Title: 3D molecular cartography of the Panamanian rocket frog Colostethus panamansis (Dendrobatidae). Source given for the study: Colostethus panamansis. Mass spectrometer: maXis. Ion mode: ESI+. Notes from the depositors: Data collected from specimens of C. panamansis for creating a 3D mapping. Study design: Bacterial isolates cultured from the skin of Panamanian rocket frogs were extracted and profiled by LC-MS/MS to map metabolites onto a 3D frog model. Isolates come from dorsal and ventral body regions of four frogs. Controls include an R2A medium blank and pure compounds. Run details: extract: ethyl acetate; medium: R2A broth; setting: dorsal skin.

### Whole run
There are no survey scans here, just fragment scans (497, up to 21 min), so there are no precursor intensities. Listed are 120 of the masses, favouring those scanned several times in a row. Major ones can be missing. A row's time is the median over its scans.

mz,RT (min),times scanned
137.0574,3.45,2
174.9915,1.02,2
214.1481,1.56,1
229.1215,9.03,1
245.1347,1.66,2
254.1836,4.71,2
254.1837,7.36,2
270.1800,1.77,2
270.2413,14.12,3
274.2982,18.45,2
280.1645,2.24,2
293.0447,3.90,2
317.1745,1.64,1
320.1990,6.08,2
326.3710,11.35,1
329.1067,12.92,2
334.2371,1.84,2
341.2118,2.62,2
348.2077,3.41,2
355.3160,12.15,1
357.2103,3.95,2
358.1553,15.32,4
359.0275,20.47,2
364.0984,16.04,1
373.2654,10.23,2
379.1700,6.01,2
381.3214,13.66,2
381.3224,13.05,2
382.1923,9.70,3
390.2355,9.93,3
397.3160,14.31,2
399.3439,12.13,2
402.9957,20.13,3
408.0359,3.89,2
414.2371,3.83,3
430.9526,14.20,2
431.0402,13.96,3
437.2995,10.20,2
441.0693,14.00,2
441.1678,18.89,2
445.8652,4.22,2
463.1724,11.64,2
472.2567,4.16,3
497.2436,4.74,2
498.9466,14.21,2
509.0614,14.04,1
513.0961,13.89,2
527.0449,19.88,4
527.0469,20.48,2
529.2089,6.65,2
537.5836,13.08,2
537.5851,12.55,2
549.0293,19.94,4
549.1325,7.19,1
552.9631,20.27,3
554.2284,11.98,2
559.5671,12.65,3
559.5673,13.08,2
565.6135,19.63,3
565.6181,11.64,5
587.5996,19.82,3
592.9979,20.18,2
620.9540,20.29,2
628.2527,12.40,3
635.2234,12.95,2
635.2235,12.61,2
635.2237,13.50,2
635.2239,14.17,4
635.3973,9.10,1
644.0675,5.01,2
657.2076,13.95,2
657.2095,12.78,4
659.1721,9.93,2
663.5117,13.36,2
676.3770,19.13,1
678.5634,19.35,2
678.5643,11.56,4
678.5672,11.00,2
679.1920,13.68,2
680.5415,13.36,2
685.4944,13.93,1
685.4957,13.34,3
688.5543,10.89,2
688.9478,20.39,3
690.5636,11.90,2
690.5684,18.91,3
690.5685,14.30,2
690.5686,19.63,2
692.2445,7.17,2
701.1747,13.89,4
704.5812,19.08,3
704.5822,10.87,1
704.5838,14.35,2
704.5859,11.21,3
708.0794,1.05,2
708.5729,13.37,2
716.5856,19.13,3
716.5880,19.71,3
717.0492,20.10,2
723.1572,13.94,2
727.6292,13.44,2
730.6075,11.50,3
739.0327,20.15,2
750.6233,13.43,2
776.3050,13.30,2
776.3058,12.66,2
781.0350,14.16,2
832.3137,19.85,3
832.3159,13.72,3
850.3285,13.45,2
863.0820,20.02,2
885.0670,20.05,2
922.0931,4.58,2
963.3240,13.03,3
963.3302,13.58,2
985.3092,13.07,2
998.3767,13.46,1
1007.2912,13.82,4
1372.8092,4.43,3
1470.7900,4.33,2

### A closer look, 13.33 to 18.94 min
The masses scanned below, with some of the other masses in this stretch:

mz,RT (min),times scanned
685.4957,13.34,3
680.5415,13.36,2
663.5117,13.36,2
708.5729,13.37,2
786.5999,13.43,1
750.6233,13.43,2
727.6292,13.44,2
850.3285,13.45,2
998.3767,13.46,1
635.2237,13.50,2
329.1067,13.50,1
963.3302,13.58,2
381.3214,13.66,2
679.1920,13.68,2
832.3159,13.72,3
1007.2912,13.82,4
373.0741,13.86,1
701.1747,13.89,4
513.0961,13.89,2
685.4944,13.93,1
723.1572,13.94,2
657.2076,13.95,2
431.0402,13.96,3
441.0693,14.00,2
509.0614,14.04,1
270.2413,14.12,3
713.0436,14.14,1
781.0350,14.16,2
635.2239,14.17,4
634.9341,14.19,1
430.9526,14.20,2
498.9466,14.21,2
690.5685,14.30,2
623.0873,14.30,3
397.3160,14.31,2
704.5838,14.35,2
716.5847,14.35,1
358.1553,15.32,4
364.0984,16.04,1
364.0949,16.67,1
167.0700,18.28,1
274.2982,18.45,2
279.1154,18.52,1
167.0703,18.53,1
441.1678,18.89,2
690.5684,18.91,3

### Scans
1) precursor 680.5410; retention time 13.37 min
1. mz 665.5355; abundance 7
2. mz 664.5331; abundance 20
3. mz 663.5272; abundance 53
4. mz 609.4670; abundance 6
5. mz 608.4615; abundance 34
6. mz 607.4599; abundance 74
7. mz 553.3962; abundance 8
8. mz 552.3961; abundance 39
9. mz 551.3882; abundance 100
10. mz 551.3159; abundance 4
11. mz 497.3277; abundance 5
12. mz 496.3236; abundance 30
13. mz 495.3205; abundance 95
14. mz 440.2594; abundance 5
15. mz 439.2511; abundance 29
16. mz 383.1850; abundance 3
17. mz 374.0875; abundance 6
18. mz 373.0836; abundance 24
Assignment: Ranked ion formulas (unconfirmed): C40H74NO7+, score 0.15; C35H74N3O9+, score 0.11.

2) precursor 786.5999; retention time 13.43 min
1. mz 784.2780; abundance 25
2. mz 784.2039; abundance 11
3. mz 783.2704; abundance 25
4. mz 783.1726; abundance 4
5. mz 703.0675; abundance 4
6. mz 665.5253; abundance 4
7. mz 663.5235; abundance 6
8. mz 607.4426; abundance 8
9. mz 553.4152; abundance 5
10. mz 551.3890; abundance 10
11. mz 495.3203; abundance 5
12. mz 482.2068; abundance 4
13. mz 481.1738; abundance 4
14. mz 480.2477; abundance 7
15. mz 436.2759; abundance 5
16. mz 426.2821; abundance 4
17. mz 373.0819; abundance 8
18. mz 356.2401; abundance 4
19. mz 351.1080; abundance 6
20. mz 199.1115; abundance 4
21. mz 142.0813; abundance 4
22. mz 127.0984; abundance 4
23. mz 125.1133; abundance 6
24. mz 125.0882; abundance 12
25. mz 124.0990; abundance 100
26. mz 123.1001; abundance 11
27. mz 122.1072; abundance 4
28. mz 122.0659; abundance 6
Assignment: Ion formula probably C44H85NO8P+. Much of the strong signal is not assigned to this ion.

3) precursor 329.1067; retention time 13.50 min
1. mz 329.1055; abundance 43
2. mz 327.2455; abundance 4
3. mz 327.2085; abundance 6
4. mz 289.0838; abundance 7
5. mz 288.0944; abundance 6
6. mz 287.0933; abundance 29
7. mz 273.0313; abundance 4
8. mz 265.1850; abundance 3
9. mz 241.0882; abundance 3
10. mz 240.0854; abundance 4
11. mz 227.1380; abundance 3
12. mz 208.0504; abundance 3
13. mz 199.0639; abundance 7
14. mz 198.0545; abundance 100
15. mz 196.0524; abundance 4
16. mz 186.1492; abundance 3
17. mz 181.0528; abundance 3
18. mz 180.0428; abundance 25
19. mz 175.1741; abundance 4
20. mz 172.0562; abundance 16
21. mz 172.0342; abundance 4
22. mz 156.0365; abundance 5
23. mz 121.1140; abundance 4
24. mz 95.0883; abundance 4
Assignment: Ranked ion formulas (unconfirmed): C16H17N4O2S+, score 0.20. Mass differences fit C2H2O to 287.0933.

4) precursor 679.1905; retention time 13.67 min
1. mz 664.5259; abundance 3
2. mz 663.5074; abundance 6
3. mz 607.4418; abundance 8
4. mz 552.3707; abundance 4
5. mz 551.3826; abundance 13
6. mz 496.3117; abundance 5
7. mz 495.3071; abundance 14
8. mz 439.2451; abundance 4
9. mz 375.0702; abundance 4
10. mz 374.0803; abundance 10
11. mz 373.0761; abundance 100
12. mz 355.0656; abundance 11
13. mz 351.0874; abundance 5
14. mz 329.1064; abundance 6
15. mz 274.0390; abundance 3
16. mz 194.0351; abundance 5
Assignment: Ranked ion formulas (unconfirmed): C31H35O17+, score 0.25.

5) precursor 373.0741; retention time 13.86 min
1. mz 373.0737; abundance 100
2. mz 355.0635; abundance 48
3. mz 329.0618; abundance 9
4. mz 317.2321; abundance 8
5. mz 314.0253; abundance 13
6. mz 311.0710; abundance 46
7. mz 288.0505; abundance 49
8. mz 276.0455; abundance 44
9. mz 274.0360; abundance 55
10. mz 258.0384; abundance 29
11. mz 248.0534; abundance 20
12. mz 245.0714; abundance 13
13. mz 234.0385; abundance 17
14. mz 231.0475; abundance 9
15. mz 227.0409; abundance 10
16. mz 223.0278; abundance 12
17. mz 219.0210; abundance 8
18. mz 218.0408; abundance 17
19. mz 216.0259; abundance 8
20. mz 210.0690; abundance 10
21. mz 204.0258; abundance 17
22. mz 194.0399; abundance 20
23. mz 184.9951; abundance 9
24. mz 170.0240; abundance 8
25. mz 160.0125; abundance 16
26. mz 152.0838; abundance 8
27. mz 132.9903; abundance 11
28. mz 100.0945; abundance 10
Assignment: Ranked ion formulas (unconfirmed): C14H18ClN4O4S+, score 0.08. Mass differences fit H2O to 355.0635.

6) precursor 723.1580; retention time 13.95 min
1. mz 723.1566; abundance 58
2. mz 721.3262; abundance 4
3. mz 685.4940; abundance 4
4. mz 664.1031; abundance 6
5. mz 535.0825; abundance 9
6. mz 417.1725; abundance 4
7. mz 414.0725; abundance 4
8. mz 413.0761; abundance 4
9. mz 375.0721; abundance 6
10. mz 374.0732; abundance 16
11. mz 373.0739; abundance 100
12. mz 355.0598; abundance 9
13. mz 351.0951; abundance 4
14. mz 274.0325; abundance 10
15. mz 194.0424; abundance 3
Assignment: Ranked ion formulas (unconfirmed): C35H31O17+, score 0.29.

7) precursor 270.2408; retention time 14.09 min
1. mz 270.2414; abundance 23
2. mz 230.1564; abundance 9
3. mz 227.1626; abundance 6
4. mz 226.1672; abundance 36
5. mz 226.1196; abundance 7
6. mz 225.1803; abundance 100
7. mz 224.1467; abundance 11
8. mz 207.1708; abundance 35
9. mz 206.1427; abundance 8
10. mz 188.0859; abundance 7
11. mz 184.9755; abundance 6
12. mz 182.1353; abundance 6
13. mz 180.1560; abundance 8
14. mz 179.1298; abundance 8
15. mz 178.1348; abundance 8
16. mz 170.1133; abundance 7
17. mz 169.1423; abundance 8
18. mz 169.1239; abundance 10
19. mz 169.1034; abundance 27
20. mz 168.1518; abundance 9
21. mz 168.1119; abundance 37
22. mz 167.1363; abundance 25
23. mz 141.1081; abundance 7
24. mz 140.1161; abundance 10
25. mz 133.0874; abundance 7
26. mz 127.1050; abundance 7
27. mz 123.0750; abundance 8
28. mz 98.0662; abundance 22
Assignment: Ion formula probably C16H32NO2+. A better scan would help confirm this. Much of the strong signal is not assigned to this ion.

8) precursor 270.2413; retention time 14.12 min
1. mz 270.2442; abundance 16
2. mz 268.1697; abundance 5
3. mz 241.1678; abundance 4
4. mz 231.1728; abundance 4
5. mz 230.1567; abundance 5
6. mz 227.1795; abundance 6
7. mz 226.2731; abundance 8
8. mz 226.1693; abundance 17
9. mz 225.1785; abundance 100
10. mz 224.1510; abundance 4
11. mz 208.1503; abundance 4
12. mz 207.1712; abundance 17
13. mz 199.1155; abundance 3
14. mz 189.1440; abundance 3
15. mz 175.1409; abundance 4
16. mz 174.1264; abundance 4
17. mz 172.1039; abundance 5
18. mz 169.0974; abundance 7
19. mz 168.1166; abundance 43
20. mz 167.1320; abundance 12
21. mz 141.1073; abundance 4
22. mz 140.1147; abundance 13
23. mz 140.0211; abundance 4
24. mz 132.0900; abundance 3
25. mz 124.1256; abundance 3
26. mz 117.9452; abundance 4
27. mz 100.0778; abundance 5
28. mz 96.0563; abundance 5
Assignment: Ion formula probably C16H32NO2+. A better scan would help confirm this. Much of the strong signal is not assigned to this ion.

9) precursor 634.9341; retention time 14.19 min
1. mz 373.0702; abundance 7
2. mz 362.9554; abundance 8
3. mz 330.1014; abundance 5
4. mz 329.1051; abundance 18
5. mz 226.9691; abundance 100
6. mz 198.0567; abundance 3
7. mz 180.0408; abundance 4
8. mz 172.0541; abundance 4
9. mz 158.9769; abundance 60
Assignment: Likely inorganic or metal-containing ion. Estimated probability 0.80.

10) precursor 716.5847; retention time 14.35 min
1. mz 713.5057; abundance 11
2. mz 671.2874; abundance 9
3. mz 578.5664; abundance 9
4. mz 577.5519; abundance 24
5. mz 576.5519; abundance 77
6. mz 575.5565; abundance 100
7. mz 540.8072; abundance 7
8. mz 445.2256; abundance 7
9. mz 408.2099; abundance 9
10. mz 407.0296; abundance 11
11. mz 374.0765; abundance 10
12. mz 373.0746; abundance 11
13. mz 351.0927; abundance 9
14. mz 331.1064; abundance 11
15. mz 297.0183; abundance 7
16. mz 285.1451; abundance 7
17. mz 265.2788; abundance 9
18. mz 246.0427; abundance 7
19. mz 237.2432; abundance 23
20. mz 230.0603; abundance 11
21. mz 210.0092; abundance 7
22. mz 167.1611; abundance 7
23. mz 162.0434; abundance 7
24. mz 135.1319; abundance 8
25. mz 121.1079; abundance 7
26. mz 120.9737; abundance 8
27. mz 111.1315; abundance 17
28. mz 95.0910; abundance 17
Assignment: Ranked ion formulas (unconfirmed): C44H78NO6+, score 0.19.

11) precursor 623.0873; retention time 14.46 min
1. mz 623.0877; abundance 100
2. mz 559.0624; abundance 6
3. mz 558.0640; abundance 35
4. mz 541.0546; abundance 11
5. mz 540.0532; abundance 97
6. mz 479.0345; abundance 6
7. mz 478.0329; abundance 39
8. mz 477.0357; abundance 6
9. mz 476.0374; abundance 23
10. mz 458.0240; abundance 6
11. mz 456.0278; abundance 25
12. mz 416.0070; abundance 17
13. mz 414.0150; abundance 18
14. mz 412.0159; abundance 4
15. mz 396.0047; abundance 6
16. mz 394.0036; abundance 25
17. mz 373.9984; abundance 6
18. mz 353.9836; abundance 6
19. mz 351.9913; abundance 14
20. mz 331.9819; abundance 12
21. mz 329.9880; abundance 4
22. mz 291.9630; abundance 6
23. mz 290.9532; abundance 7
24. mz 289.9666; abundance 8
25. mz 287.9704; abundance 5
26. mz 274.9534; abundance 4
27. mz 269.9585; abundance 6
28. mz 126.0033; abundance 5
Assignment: Ranked ion formulas (unconfirmed): C18H29N2O18P2+, score 0.08.

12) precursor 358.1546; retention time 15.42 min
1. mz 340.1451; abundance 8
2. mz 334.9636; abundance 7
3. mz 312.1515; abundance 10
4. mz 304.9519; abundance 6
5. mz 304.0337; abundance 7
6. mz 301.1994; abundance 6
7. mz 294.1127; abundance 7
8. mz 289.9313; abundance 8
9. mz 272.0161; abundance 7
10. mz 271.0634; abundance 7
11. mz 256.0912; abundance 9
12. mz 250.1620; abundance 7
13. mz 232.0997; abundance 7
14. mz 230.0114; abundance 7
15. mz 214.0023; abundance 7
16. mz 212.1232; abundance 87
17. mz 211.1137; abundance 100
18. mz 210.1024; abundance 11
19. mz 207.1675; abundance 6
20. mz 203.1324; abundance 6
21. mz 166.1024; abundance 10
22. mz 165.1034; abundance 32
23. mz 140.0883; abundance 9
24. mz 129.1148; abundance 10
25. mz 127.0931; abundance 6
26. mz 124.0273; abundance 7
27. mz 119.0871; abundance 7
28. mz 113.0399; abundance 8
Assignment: Ranked ion formulas (unconfirmed): C19H21FN3O3+, score 0.58. Top candidate: [M+H]+ of C19H20FN3O3. Assuming C19H21FN3O3+: peaks explained: 340.1451 C19H19FN3O2+, 312.1515 C18H19FN3O+, 294.1127 C18H16NO3+, 166.1024 C10H13FN+, 140.0883 C8H11FN+, 127.0931 C8H12F+.

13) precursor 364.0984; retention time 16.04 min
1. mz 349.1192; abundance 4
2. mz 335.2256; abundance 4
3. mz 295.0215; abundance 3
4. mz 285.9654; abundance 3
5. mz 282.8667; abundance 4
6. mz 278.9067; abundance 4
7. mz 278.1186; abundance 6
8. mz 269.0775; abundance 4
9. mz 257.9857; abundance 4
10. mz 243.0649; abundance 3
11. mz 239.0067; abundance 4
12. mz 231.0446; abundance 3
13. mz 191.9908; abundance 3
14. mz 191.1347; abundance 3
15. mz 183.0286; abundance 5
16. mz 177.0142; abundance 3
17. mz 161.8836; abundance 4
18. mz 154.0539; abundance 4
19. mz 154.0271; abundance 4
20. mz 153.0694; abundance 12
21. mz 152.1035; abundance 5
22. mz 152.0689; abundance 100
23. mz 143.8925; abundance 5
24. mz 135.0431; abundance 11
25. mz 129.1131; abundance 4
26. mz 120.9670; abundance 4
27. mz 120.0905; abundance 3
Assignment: Ranked ion formulas (unconfirmed): C12H18N3O10+, score 0.08.

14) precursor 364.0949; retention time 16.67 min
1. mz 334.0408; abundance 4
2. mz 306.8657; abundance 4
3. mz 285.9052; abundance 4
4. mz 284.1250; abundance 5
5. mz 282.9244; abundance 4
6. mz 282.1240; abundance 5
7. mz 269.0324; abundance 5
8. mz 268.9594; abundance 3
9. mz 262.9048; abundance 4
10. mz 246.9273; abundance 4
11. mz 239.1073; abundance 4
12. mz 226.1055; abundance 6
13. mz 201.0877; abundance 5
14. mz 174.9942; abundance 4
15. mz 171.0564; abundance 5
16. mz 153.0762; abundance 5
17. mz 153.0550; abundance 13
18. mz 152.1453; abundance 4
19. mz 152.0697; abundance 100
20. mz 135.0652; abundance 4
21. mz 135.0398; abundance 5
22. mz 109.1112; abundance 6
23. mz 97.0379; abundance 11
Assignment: Ranked ion formulas (unconfirmed): C16H18N3O5S+, score 0.20.

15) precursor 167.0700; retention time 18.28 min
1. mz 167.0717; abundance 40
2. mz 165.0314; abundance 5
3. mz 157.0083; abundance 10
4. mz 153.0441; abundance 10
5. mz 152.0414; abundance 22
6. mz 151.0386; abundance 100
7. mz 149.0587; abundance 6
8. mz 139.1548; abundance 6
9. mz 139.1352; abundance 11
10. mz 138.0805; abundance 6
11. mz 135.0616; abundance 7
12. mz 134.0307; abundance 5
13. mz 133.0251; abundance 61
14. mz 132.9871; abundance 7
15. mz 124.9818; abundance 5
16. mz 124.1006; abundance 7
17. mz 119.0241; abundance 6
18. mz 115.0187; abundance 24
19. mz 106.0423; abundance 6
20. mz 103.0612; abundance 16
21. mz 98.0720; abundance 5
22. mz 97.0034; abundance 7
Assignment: Ion formula probably C9H11O3+. The call may need more than this one scan. Estimated probability 0.61.
Annotated peaks:
  167.0717 = C9H11O3+ precursor
  151.0386 = C8H7O3+
  149.0587 = C9H9O2+
Possible structures for C9H10O3 [M+H]+ (probability):
  3-hydroxy-2-methoxy-6-methylcyclohepta-2,4,6-trien-1-one, COc1c(O)ccc(C)cc1=O (0.05)
  3-hydroxy-2-methoxy-7-methylcyclohepta-2,4,6-trien-1-one, COc1c(O)cccc(C)c1=O (0.04)
  2,6-dimethoxybenzaldehyde, COc1cccc(OC)c1C=O (0.04)
  none of these (0.87)

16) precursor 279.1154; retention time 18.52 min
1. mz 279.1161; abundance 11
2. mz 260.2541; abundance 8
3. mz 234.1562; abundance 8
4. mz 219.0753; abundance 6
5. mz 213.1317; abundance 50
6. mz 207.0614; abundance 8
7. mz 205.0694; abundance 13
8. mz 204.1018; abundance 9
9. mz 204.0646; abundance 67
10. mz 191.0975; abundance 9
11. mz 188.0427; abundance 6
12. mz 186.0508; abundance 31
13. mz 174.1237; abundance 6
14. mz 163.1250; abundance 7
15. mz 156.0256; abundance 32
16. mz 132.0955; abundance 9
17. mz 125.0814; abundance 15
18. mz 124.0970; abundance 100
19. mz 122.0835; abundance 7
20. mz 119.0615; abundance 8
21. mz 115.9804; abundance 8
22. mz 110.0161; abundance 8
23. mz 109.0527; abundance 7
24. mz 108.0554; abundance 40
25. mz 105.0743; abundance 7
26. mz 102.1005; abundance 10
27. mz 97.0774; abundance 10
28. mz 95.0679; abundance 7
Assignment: Small ions: 97.0774 C5H9N2+.

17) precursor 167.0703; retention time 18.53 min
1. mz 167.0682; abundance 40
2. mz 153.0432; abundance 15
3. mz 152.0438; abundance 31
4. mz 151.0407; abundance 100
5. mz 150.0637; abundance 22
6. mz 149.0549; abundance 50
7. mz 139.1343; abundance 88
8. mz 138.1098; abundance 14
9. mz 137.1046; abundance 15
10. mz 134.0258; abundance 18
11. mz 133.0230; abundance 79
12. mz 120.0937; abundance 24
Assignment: Ion formula probably C9H11O3+. A better scan would help confirm this. Much of the strong signal is not assigned to this ion.

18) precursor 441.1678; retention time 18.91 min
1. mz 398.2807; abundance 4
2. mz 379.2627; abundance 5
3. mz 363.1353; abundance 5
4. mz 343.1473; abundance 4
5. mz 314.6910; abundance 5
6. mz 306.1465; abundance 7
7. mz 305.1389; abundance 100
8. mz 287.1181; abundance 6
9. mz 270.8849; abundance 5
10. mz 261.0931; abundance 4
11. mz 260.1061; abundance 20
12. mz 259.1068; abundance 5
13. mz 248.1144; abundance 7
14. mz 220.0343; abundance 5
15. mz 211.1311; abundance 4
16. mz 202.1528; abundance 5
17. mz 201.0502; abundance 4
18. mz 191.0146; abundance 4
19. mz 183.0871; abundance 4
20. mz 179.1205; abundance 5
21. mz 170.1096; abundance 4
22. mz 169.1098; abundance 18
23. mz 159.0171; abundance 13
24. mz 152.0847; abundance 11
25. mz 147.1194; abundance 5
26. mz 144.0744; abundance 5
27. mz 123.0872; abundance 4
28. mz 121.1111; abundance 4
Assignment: Not annotated.

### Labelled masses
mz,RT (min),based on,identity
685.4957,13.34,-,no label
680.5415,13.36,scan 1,no label
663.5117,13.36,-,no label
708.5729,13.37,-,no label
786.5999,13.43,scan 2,tentatively C44H85NO8P+ (the spectrum may be mixed)
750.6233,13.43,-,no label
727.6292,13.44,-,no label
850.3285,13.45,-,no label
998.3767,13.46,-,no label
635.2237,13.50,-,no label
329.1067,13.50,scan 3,no label
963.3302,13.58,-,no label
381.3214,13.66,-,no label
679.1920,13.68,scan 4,no label
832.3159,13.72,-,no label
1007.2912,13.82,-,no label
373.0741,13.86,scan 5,no label
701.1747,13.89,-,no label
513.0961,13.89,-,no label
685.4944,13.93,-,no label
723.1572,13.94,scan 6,no label
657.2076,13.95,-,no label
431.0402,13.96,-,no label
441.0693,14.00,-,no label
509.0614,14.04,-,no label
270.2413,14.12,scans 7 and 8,tentatively C16H32NO2+ (the spectrum may be mixed)
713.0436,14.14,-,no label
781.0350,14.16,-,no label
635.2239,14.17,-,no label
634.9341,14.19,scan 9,probably an inorganic or metal-containing ion
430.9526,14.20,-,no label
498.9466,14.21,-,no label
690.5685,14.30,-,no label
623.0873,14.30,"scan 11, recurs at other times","no label (perhaps background, or a peak's tail)"
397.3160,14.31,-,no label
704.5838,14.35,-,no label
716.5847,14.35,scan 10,no label
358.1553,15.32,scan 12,no label
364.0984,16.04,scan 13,no label
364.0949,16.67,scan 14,no label
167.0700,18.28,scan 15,tentatively C9H11O3+
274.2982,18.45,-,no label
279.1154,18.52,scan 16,no label
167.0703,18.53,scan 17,tentatively C9H11O3+ (the spectrum may be mixed)
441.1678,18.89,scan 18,no label
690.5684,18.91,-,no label